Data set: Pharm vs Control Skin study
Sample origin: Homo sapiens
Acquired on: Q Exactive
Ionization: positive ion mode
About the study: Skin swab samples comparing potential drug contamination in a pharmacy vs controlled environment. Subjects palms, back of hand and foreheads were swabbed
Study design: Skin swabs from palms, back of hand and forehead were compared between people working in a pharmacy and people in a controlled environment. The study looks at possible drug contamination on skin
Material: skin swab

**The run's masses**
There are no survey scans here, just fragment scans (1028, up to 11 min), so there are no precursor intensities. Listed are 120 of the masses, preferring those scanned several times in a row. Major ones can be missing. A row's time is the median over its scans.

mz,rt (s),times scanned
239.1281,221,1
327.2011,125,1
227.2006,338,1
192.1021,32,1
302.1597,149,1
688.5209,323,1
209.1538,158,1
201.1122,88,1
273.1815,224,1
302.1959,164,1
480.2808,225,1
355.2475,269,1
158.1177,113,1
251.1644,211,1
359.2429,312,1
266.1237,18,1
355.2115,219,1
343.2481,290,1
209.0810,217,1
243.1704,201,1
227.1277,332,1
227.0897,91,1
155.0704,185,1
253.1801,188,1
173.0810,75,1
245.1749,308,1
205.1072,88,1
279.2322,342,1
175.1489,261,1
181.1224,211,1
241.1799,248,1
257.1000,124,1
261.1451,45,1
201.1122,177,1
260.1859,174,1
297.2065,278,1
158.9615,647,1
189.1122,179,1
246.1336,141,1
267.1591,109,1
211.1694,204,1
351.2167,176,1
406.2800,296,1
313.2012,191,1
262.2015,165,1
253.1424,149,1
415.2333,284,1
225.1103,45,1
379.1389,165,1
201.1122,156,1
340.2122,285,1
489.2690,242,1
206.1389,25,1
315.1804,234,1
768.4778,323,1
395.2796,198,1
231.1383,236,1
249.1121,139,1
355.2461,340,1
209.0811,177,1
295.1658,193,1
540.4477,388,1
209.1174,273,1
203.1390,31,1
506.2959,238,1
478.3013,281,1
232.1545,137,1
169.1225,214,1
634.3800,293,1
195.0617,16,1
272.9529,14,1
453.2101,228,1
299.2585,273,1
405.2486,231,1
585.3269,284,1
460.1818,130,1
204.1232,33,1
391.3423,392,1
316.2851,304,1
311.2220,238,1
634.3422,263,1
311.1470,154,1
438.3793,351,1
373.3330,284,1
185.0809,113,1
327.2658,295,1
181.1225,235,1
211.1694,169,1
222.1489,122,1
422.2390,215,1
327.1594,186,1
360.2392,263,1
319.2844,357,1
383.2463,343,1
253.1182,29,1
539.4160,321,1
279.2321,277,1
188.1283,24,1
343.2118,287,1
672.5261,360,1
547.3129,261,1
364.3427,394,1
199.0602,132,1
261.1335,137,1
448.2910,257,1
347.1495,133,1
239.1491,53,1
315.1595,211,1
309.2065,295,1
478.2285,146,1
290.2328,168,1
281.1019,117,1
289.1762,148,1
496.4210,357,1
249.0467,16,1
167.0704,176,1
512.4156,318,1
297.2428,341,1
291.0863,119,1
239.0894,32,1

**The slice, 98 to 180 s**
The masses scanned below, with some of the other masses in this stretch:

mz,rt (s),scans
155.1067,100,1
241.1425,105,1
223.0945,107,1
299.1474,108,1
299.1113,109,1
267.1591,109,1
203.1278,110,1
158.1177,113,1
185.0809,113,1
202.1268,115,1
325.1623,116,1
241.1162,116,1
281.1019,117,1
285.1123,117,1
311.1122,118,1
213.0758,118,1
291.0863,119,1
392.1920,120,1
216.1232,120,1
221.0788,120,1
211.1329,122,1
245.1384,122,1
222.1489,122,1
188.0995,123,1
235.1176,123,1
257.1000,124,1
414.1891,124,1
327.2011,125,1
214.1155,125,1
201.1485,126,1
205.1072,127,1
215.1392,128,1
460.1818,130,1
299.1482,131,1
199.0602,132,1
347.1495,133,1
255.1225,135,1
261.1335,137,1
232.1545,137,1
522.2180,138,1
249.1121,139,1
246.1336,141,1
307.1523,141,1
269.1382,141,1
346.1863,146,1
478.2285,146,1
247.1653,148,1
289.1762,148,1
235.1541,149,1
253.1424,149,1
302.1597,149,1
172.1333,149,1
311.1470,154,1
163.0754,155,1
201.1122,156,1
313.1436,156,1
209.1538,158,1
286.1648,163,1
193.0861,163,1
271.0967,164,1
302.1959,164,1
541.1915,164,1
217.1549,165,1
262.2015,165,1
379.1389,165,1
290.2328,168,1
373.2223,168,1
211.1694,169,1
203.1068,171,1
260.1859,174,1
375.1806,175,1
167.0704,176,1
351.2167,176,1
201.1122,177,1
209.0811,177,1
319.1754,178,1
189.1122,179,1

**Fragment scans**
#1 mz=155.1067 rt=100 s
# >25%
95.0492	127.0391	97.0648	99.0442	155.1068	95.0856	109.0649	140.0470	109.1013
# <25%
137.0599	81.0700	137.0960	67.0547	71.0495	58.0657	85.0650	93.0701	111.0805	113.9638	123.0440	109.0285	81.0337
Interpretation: Ion C9H15O2+, likely [M+H]+ of C9H14O2; structure open.
Annotated peaks:
67.0547 C5H7+ (loss of C4H8O2)
71.0495 C4H7O+ (loss of C5H8O)
81.0337 C5H5O+ (loss of C4H10O)
81.0700 C6H9+ (loss of C3H6O2)
85.0650 C5H9O+ (loss of C4H6O)
93.0701 C7H9+ (loss of C2H6O2)
95.0492 C6H7O+ (loss of C3H8O)
95.0856 C7H11+ (loss of C2H4O2)
97.0648 C6H9O+ (loss of C3H6O)
99.0442 C5H7O2+ (loss of C4H8)
109.0649 C7H9O+ (loss of C2H6O)
109.1013 C8H13+ (loss of CH2O2)
111.0805 C7H11O+ (loss of C2H4O)
137.0960 C9H13O+ (loss of H2O)
155.1068 C9H15O2+ precursor

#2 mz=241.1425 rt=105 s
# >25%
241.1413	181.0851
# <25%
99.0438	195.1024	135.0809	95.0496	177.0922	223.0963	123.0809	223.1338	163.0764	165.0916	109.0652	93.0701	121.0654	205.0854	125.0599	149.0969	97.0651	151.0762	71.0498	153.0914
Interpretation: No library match. No confident formula. Low-mass fragments fit 165.0916 C10H13O2+, 153.0914 C9H13O2+, 135.0809 C9H11O+, 125.0599 C7H9O2+, 109.0652 C7H9O+, 99.0438 C5H7O2+, 97.0651 C6H9O+, 95.0496 C6H7O+, 93.0701 C7H9+.

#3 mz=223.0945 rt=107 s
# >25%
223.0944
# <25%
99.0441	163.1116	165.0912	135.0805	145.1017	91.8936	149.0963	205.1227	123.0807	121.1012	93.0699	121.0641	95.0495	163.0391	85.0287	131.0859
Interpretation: Ion C10H16NaO4+, likely [M+Na]+ of C10H16O4; structure open. A better scan would help confirm this.
Annotated peaks:
85.0287 C4H5O2+ (loss of C6H11NaO2)
93.0699 C7H9+ (loss of C3H7NaO4)
95.0495 C6H7O+ (loss of C4H9NaO3)
99.0441 C5H7O2+ (loss of C5H9NaO2)
121.0641 C8H9O+
121.1012 C9H13+ (loss of CH3NaO4)
131.0859 C10H11+
135.0805 C9H11O+
149.0963 C10H13O+
165.0912 C10H13O2+
223.0944 C10H16NaO4+ precursor

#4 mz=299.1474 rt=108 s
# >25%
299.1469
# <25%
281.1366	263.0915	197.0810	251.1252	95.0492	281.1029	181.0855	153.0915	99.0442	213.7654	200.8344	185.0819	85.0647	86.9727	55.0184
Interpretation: Tentative composition C13H24NaO6+. A better scan would help confirm this.
Annotated peaks:
55.0184 C3H3O+
85.0647 C5H9O+
95.0492 C6H7O+
99.0442 C5H7O2+
153.0915 C9H13O2+
181.0855 C10H13O3+
185.0819 C9H13O4+
197.0810 C10H13O4+
251.1252 C12H20NaO4+ (loss of CH4O2)
281.1366 C13H22NaO5+ (loss of H2O)
299.1469 C13H24NaO6+ precursor

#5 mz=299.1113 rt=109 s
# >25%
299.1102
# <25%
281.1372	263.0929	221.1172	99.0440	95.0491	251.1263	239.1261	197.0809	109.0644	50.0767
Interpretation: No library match. No confident formula. Low-mass fragments fit 99.0440 C5H7O2+, 95.0491 C6H7O+.

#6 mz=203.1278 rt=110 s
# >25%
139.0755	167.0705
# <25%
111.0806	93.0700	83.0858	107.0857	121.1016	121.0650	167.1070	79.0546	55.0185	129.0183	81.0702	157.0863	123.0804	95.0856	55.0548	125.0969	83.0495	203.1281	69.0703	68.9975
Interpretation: [M+H]+ of C10H18O4; a weak lead is Sebacic acid, O=C(O)CCCCCCCCC(=O)O or something close to it.
Chance of each structure for C10H18O4 [M+H]+:
Sebacic acid, O=C(O)CCCCCCCCC(=O)O: 44%
not listed: 56%
Annotated peaks:
79.0546 C6H7+
83.0858 C6H11+ (loss of C4H8O4)
93.0700 C7H9+
107.0857 C8H11+
111.0806 C7H11O+ (loss of C3H8O3)
121.0650 C8H9O+
121.1016 C9H13+
139.0755 C8H11O2+
167.1070 C10H15O2+ (loss of 2 H2O)
203.1281 C10H19O4+ precursor

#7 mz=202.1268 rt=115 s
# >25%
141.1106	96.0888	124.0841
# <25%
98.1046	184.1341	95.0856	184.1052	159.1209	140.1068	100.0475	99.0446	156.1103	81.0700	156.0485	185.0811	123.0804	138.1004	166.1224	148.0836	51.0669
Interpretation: The ion is C9H17N2O3+. What was isolated is the M+1 isotope of that ion.

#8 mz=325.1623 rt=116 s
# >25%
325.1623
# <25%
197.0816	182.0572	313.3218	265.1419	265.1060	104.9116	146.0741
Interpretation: Tentative composition C15H26NaO6+.

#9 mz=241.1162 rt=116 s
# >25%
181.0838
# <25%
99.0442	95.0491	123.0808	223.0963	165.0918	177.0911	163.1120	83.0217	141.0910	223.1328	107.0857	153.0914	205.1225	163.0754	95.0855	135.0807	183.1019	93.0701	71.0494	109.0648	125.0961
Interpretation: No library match. No confident formula. Low-mass fragments fit 141.0910 C8H13O2+, 99.0442 C5H7O2+.

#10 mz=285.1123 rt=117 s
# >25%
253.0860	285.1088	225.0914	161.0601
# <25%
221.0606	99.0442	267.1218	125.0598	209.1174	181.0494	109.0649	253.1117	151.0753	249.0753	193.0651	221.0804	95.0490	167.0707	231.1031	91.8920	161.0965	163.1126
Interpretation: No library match. Tentative formulas, best first: C17H17O4+ 0.88. If right, neutral C17H16O4, [M+H]+. If C17H17O4+: peaks explained: 253.0860 C16H13O3+, 225.0914 C15H13O2+, 221.0804 C12H13O4+, 221.0606 C15H9O2+, 193.0651 C14H9O+, 181.0494 C9H9O4+, 167.0707 C9H11O3+, 161.0965 C11H13O+, 161.0601 C10H9O2+, 151.0753 C9H11O2+, 125.0598 C7H9O2+, 109.0649 C7H9O+, 99.0442 C5H7O2+, 95.0490 C6H7O+. Losses from the precursor: CH4O to 253.0860, C2H4O2 to 225.0914.

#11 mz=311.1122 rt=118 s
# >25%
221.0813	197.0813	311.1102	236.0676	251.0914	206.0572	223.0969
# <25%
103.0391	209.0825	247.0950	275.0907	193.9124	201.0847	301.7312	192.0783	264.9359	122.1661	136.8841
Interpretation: The ion is C15H19O7+.
Annotated peaks:
103.0391 C4H7O3+
192.0783 C11H12O3+•
197.0813 C10H13O4+ (loss of C5H6O3)
206.0572 C11H10O4+•
221.0813 C12H13O4+ (loss of C3H6O3)
223.0969 C12H15O4+ (loss of C3H4O3)
236.0676 C12H12O5+•
251.0914 C13H15O5+ (loss of C2H4O2)
311.1102 C15H19O7+ precursor

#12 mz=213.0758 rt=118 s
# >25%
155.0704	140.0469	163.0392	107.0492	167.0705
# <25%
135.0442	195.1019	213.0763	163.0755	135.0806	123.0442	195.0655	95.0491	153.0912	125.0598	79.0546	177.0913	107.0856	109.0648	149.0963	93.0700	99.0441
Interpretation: [M+H]+ of C10H12O5, probably Danielone, COc1cc(C(=O)CO)cc(OC)c1O.
Chance of each structure for C10H12O5 [M+H]+:
Danielone, COc1cc(C(=O)CO)cc(OC)c1O: 74%
not listed: 26%
Annotated peaks:
79.0546 C6H7+ (loss of C4H6O5)
95.0491 C6H7O+ (loss of C4H6O4)
107.0492 C7H7O+ (loss of C3H6O4)
123.0442 C7H7O2+ (loss of C3H6O3)
125.0598 C7H9O2+ (loss of C3H4O3)
135.0442 C8H7O2+ methylenedioxybenzyl or methoxybenzoyl
135.0806 C9H11O+ (loss of CH2O4)
140.0469 C7H8O3+•
155.0704 C8H11O3+ (*c1cc(OC)c(O)c(OC)c1)
163.0392 C9H7O3+
167.0705 C9H11O3+ (loss of CH2O2)
195.0655 C10H11O4+ (loss of H2O)
213.0763 C10H13O5+ precursor

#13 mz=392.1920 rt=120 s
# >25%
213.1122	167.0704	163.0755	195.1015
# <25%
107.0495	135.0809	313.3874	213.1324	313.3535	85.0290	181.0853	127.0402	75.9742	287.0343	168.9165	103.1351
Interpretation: [M+NH4]+ of C17H26O9; a weak lead is Dihydrosyringin, COc1cc(CCCO)cc(OC)c1OC1OC(CO)C(O)C(O)C1O or something close to it.
Annotated peaks:
107.0495 C7H7O+
135.0809 C9H11O+
163.0755 C10H11O2+
167.0704 C9H11O3+
195.1015 C11H15O3+ (loss of C6H15NO6)
213.1122 C11H17O4+ (loss of C6H13NO5)

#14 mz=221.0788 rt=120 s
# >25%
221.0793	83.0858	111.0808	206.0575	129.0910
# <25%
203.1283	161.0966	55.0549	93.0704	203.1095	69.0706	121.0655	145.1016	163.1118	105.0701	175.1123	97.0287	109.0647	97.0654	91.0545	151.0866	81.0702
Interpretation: Ion C10H14NaO4+, likely [M+Na]+ of C10H14O4; structure open. This ion alone may not settle the call.
Annotated peaks:
55.0549 C4H7+ (loss of C6H7NaO4)
69.0706 C5H9+ (loss of C5H5NaO4)
81.0702 C6H9+ (loss of C4H5NaO4)
83.0858 C6H11+ (loss of C4H3NaO4)
91.0545 C7H7+ (loss of C3H7NaO4)
93.0704 C7H9+ (loss of C3H5NaO4)
97.0287 C5H5O2+ (loss of C5H9NaO2)
97.0654 C6H9O+ (loss of C4H5NaO3)
105.0701 C8H9+ (loss of C2H5NaO4)
109.0647 C7H9O+ (loss of C3H5NaO3)
111.0808 C7H11O+ (loss of C3H3NaO3)
121.0655 C8H9O+ (loss of C2H5NaO3)
129.0910 C7H13O2+ (loss of C3HNaO2)
221.0793 C10H14NaO4+ precursor

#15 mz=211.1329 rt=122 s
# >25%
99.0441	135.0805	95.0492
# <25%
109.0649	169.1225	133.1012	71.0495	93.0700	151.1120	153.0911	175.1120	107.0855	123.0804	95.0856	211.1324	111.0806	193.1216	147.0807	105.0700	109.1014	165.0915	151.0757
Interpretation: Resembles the [M+H-H2O]+ spectrum of 4-[(1S,2R,4S)-1,2,4-trihydroxy-2,6,6-trimethylcyclohexyl]but-3-en-2-one (CC(=O)C=CC1(O)C(C)(C)CC(O)CC1(C)O, m/z 225.1485); the precursor differs by -CH2. That gives C12H19O3+. Treat the relationship as a lead only.
Annotated peaks:
71.0495 C4H7O+ (loss of C8H12O2)
93.0700 C7H9+ (loss of C5H10O3)
95.0492 C6H7O+ (loss of C6H12O2)
95.0856 C7H11+ (loss of C5H8O3)
99.0441 C5H7O2+ (loss of C7H12O)
105.0700 C8H9+ (loss of C4H10O3)
107.0855 C8H11+ (loss of C4H8O3)
109.0649 C7H9O+ (loss of C5H10O2)
109.1014 C8H13+ (loss of C4H6O3)
133.1012 C10H13+ (loss of C2H6O3)
135.0805 C9H11O+ (loss of C3H8O2)
147.0807 C10H11O+
151.1120 C10H15O+ (loss of C2H4O2)
153.0911 C9H13O2+ (loss of C3H6O)
169.1225 C10H17O2+ (loss of C2H2O)
193.1216 C12H17O2+ (loss of H2O)
211.1324 C12H19O3+ precursor

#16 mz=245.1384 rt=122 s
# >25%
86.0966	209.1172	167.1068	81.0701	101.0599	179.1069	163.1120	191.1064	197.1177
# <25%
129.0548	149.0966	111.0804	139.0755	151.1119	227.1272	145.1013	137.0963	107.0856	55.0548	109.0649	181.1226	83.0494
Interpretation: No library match. No confident formula. Losses from the precursor: H2O to 227.1272, 2 H2O to 209.1172, 3 H2O to 191.1064. Low-mass fragments fit 167.1068 C10H15O2+, 151.1119 C10H15O+, 139.0755 C8H11O2+, 137.0963 C9H13O+, 129.0548 C6H9O3+, 111.0804 C7H11O+, 109.0649 C7H9O+, 107.0856 C8H11+, 101.0599 C5H9O2+, 86.0966 C5H12N+, 83.0494 C5H7O+, 81.0701 C6H9+. Commonly read as 86.0966 (leucine or isoleucine immonium), though other structures fit.

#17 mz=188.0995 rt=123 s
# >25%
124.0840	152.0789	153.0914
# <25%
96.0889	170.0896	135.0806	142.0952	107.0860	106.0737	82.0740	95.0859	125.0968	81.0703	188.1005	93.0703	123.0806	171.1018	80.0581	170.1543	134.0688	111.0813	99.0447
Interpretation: Tentative composition C9H15O4+. What was isolated is the M+1 isotope of that ion.

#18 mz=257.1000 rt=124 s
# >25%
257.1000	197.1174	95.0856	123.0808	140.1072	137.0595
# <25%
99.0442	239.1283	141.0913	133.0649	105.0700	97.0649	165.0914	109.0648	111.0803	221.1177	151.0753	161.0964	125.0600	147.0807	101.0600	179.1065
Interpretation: Ion C10H18NaO6+, likely [M+Na]+ of C10H18O6; structure open. This ion alone may not settle the call.
Annotated peaks:
95.0856 C7H11+ (loss of C3H7NaO6)
97.0649 C6H9O+ (loss of C4H9NaO5)
99.0442 C5H7O2+ (loss of C5H11NaO4)
101.0600 C5H9O2+ (loss of C5H9NaO4)
105.0700 C8H9+
109.0648 C7H9O+
111.0803 C7H11O+ (loss of C3H7NaO5)
125.0600 C7H9O2+
133.0649 C9H9O+
137.0595 C8H9O2+
141.0913 C8H13O2+ (loss of C2H5NaO4)
151.0753 C9H11O2+
165.0914 C10H13O2+
257.1000 C10H18NaO6+ precursor

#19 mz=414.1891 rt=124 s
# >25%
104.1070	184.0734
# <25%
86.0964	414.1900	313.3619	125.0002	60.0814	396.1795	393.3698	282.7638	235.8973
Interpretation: Tentatively the lipid LPC 8:1;O2 (C16H32NO9P, [M+H]+).
Annotated peaks:
60.0814 C3H10N+
86.0964 C5H12N+
104.1070 C5H14NO+
125.0002 C2H6O4P+
184.0734 C5H15NO4P+
396.1795 C16H31NO8P+ (loss of H2O)
414.1900 C16H33NO9P+ precursor

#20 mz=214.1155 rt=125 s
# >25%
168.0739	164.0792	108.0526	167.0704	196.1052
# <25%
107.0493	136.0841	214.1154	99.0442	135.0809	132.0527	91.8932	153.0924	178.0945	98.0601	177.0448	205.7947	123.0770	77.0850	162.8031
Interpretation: The ion is C11H17O4+. What was isolated is the M+1 isotope of that ion.

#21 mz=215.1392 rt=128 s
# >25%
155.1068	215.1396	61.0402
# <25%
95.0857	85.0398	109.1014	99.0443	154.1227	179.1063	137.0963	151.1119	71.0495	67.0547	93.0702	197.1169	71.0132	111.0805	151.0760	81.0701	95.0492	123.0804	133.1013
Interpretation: [M+H]+ of C10H18N2O3; best candidate, uncertain: Dethiobiotin, CC1NC(=O)NC1CCCCCC(=O)O.
Chance of each structure for C10H18N2O3 [M+H]+:
Dethiobiotin, CC1NC(=O)NC1CCCCCC(=O)O: 58%
not listed: 42%
Annotated peaks:
67.0547 C5H7+ (loss of C5H12N2O3)
71.0132 C3H3O2+ (loss of C7H16N2O)
71.0495 C4H7O+ (loss of C6H12N2O2)
81.0701 C6H9+ (loss of C4H10N2O3)
85.0398 C3H5N2O+ (loss of C7H14O2)
93.0702 C7H9+ (loss of C3H10N2O3)
95.0492 C6H7O+ (loss of C4H12N2O2)
95.0857 C7H11+ (loss of C3H8N2O3)
99.0443 C5H7O2+ (loss of C5H12N2O)
109.1014 C8H13+ (loss of C2H6N2O3)
111.0805 C7H11O+ (loss of C3H8N2O2)
137.0963 C9H13O+ (loss of CH6N2O2)
151.0760 C9H11O2+
154.1227 C9H16NO+ (loss of CH3NO2)
155.1068 C9H15O2+ (loss of CH4N2O)
215.1396 C10H19N2O3+ precursor

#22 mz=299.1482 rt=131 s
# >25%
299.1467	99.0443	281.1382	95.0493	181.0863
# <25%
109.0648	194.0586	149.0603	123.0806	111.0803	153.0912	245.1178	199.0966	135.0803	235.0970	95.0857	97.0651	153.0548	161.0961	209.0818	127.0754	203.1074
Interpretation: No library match. No confident formula. Losses from the precursor: H2O to 281.1382, C6H10O4 to 153.0912. Low-mass fragments fit 153.0912 C9H13O2+, 153.0548 C8H9O3+, 135.0803 C9H11O+, 127.0754 C7H11O2+, 111.0803 C7H11O+, 109.0648 C7H9O+, 99.0443 C5H7O2+, 97.0651 C6H9O+, 95.0857 C7H11+, 95.0493 C6H7O+.

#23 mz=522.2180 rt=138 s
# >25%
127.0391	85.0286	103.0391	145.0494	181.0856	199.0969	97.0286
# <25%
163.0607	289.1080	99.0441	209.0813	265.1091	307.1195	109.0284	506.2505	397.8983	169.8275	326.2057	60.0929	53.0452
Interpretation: Ion C22H36NO13+, likely [M+NH4]+ of C22H32O13; structure open.
Annotated peaks:
85.0286 C4H5O2+
97.0286 C5H5O2+
99.0441 C5H7O2+
103.0391 C4H7O3+
109.0284 C6H5O2+
127.0391 C6H7O3+
145.0494 C6H9O4+
163.0607 C6H11O5+
181.0856 C10H13O3+
199.0969 C10H15O4+
209.0813 C11H13O4+
265.1091 C17H15NO2+•

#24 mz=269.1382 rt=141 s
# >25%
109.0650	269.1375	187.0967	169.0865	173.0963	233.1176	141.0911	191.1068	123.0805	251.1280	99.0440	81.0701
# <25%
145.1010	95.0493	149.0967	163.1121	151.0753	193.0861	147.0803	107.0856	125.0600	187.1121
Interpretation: The ion is C14H21O5+.
Annotated peaks:
81.0701 C6H9+ (loss of C8H12O5)
95.0493 C6H7O+ (loss of C8H14O4)
99.0440 C5H7O2+ (loss of C9H14O3)
107.0856 C8H11+ (loss of C6H10O5)
109.0650 C7H9O+ (loss of C7H12O4)
125.0600 C7H9O2+ (loss of C7H12O3)
141.0911 C8H13O2+ (loss of C6H8O3)
145.1010 C11H13+ (loss of C3H8O5)
147.0803 C10H11O+ (loss of C4H10O4)
149.0967 C10H13O+ (loss of C4H8O4)
151.0753 C9H11O2+ (loss of C5H10O3)
163.1121 C11H15O+ (loss of C3H6O4)
169.0865 C9H13O3+ (loss of C5H8O2)
173.0963 C12H13O+
187.0967 C9H15O4+ (loss of C5H6O)
187.1121 C13H15O+
191.1068 C12H15O2+ (loss of C2H6O3)
193.0861 C11H13O3+ (loss of C3H8O2)
233.1176 C14H17O3+ (loss of 2 H2O)
251.1280 C14H19O4+ (loss of H2O)
269.1375 C14H21O5+ precursor

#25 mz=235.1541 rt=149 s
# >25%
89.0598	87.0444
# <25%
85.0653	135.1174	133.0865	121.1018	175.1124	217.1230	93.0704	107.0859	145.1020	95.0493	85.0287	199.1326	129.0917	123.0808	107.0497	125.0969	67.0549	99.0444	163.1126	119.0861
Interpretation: Ion C11H23O5+, likely [M+H]+ of C11H22O5; structure open.
Annotated peaks:
67.0549 C5H7+
85.0287 C4H5O2+
85.0653 C5H9O+ (loss of C6H14O4)
87.0444 C4H7O2+ (loss of C7H16O3)
89.0598 C4H9O2+ (loss of C7H14O3)
93.0704 C7H9+
95.0493 C6H7O+
99.0444 C5H7O2+
107.0497 C7H7O+
107.0859 C8H11+
119.0861 C9H11+
121.1018 C9H13+
125.0969 C8H13O+
129.0917 C7H13O2+ (loss of C4H10O3)
133.0865 C6H13O3+ (loss of C5H10O2)
135.1174 C10H15+
145.1020 C11H13+
163.1126 C11H15O+
199.1326 C11H19O3+ (loss of 2 H2O)

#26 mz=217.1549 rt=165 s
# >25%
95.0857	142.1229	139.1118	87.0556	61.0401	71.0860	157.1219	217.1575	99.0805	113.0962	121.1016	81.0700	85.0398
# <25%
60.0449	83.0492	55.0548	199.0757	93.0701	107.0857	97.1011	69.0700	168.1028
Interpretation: Ion C10H21N2O3+, likely [M+H]+ of C10H20N2O3; structure open.
Annotated peaks:
55.0548 C4H7+ (loss of C6H14N2O3)
60.0449 C2H6NO+ (loss of C8H15NO2)
69.0700 C5H9+ (loss of C5H12N2O3)
71.0860 C5H11+ (loss of C5H10N2O3)
81.0700 C6H9+ (loss of C4H12N2O3)
83.0492 C5H7O+ (loss of C5H14N2O2)
85.0398 C3H5N2O+ (loss of C7H16O2)
87.0556 C3H7N2O+ (loss of C7H14O2)
93.0701 C7H9+
95.0857 C7H11+ (loss of C3H10N2O3)
97.1011 C7H13+ (loss of C3H8N2O3)
99.0805 C6H11O+ (loss of C4H10N2O2)
107.0857 C8H11+
113.0962 C7H13O+ (loss of C3H8N2O2)
121.1016 C9H13+
139.1118 C9H15O+ (loss of CH6N2O2)
142.1229 C8H16NO+ (loss of C2H5NO2)
157.1219 C9H17O2+ (loss of CH4N2O)
168.1028 C9H14NO2+

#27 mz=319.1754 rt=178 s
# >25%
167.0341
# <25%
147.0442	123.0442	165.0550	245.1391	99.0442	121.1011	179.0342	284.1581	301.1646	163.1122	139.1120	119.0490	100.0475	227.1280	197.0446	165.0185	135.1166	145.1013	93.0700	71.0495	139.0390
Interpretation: Tentative composition C15H27O7+. This ion alone may not settle the call.
Annotated peaks:
99.0442 C5H7O2+
121.1011 C9H13+ (loss of C6H14O7)
123.0442 C7H7O2+
147.0442 C9H7O2+
165.0550 C9H9O3+
167.0341 C8H7O4+
245.1391 C12H21O5+ (loss of C3H6O2)
301.1646 C15H25O6+ (loss of H2O)

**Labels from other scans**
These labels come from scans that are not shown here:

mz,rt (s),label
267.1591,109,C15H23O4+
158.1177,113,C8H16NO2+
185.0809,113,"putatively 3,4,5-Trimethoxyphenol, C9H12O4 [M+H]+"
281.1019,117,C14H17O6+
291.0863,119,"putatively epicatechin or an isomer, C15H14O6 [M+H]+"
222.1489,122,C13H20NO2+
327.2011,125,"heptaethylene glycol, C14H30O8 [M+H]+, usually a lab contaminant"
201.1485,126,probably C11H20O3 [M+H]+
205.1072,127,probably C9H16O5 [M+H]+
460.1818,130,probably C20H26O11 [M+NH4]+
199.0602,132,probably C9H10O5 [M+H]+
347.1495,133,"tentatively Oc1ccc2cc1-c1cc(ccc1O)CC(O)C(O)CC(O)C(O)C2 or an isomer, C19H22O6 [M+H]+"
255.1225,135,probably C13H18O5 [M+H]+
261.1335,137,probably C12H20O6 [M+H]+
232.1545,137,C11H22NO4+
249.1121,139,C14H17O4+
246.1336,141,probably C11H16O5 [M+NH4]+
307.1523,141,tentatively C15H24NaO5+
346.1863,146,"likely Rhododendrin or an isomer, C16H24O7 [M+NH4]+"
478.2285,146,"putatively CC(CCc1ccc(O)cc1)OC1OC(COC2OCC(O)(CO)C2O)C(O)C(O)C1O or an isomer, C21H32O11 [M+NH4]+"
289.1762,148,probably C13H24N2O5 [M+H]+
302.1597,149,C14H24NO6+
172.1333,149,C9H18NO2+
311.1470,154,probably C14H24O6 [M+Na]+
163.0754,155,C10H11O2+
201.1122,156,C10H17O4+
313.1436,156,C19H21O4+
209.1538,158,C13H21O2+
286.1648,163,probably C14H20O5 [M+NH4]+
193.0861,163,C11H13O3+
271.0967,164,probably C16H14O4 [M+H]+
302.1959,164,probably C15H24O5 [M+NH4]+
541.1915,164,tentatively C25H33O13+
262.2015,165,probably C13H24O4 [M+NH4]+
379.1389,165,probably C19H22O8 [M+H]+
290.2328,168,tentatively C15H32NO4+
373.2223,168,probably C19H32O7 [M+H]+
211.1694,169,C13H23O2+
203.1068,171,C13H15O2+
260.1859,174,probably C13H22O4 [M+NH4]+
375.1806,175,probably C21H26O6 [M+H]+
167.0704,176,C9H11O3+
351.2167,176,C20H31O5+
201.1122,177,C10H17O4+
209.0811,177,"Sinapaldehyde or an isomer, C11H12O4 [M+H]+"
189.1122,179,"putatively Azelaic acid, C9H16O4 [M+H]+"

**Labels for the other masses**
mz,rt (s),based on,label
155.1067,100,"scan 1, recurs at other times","probably C9H14O2 [M+H]+ (perhaps background, or a peak's tail)"
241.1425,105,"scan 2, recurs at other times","unlabelled (perhaps background, or a peak's tail)"
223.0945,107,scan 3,probably C10H16O4 [M+Na]+
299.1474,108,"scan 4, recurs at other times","tentatively C13H24NaO6+ (perhaps background, or a peak's tail)"
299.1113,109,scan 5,unlabelled
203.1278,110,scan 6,"tentatively Sebacic acid or an isomer, C10H18O4 [M+H]+"
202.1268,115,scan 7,perhaps an isotope peak of C9H17N2O3+
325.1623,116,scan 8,tentatively C15H26NaO6+
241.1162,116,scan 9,unlabelled
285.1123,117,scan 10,unlabelled
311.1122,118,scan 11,C15H19O7+
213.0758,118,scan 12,"likely Danielone, C10H12O5 [M+H]+"
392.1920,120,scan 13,"tentatively Dihydrosyringin or an isomer, C17H26O9 [M+NH4]+"
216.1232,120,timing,probably [M+NH4]+ of the molecule that gives 221.0788 (C10H14O4)
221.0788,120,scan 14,probably C10H14O4 [M+Na]+
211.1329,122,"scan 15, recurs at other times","C12H19O3+ (perhaps background, or a peak's tail)"
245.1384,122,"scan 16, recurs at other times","unlabelled (perhaps background, or a peak's tail)"
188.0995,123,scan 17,perhaps an isotope peak of C9H15O4+
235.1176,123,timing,probably [M+H]+ of the molecule that gives 257.1000 (C10H18O6)
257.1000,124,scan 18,probably C10H18O6 [M+Na]+
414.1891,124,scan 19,"tentatively LPC 8:1;O2, C16H32NO9P [M+H]+"
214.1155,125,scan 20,perhaps an isotope peak of C11H17O4+
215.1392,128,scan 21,"tentatively Dethiobiotin, C10H18N2O3 [M+H]+"
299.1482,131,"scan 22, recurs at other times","unlabelled (perhaps background, or a peak's tail)"
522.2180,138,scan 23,probably C22H32O13 [M+NH4]+
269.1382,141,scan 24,C14H21O5+
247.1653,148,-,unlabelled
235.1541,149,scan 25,probably C11H22O5 [M+H]+
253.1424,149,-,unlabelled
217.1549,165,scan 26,probably C10H20N2O3 [M+H]+
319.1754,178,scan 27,tentatively C15H27O7+

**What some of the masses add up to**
- At 120 s, 2 masses probably come from one molecule, C10H14O4: 221.0788 [M+Na]+ and 216.1232 [M+NH4]+.
- At 124 s, 2 masses probably come from one molecule, C10H18O6: 257.1000 [M+Na]+ and 235.1176 [M+H]+.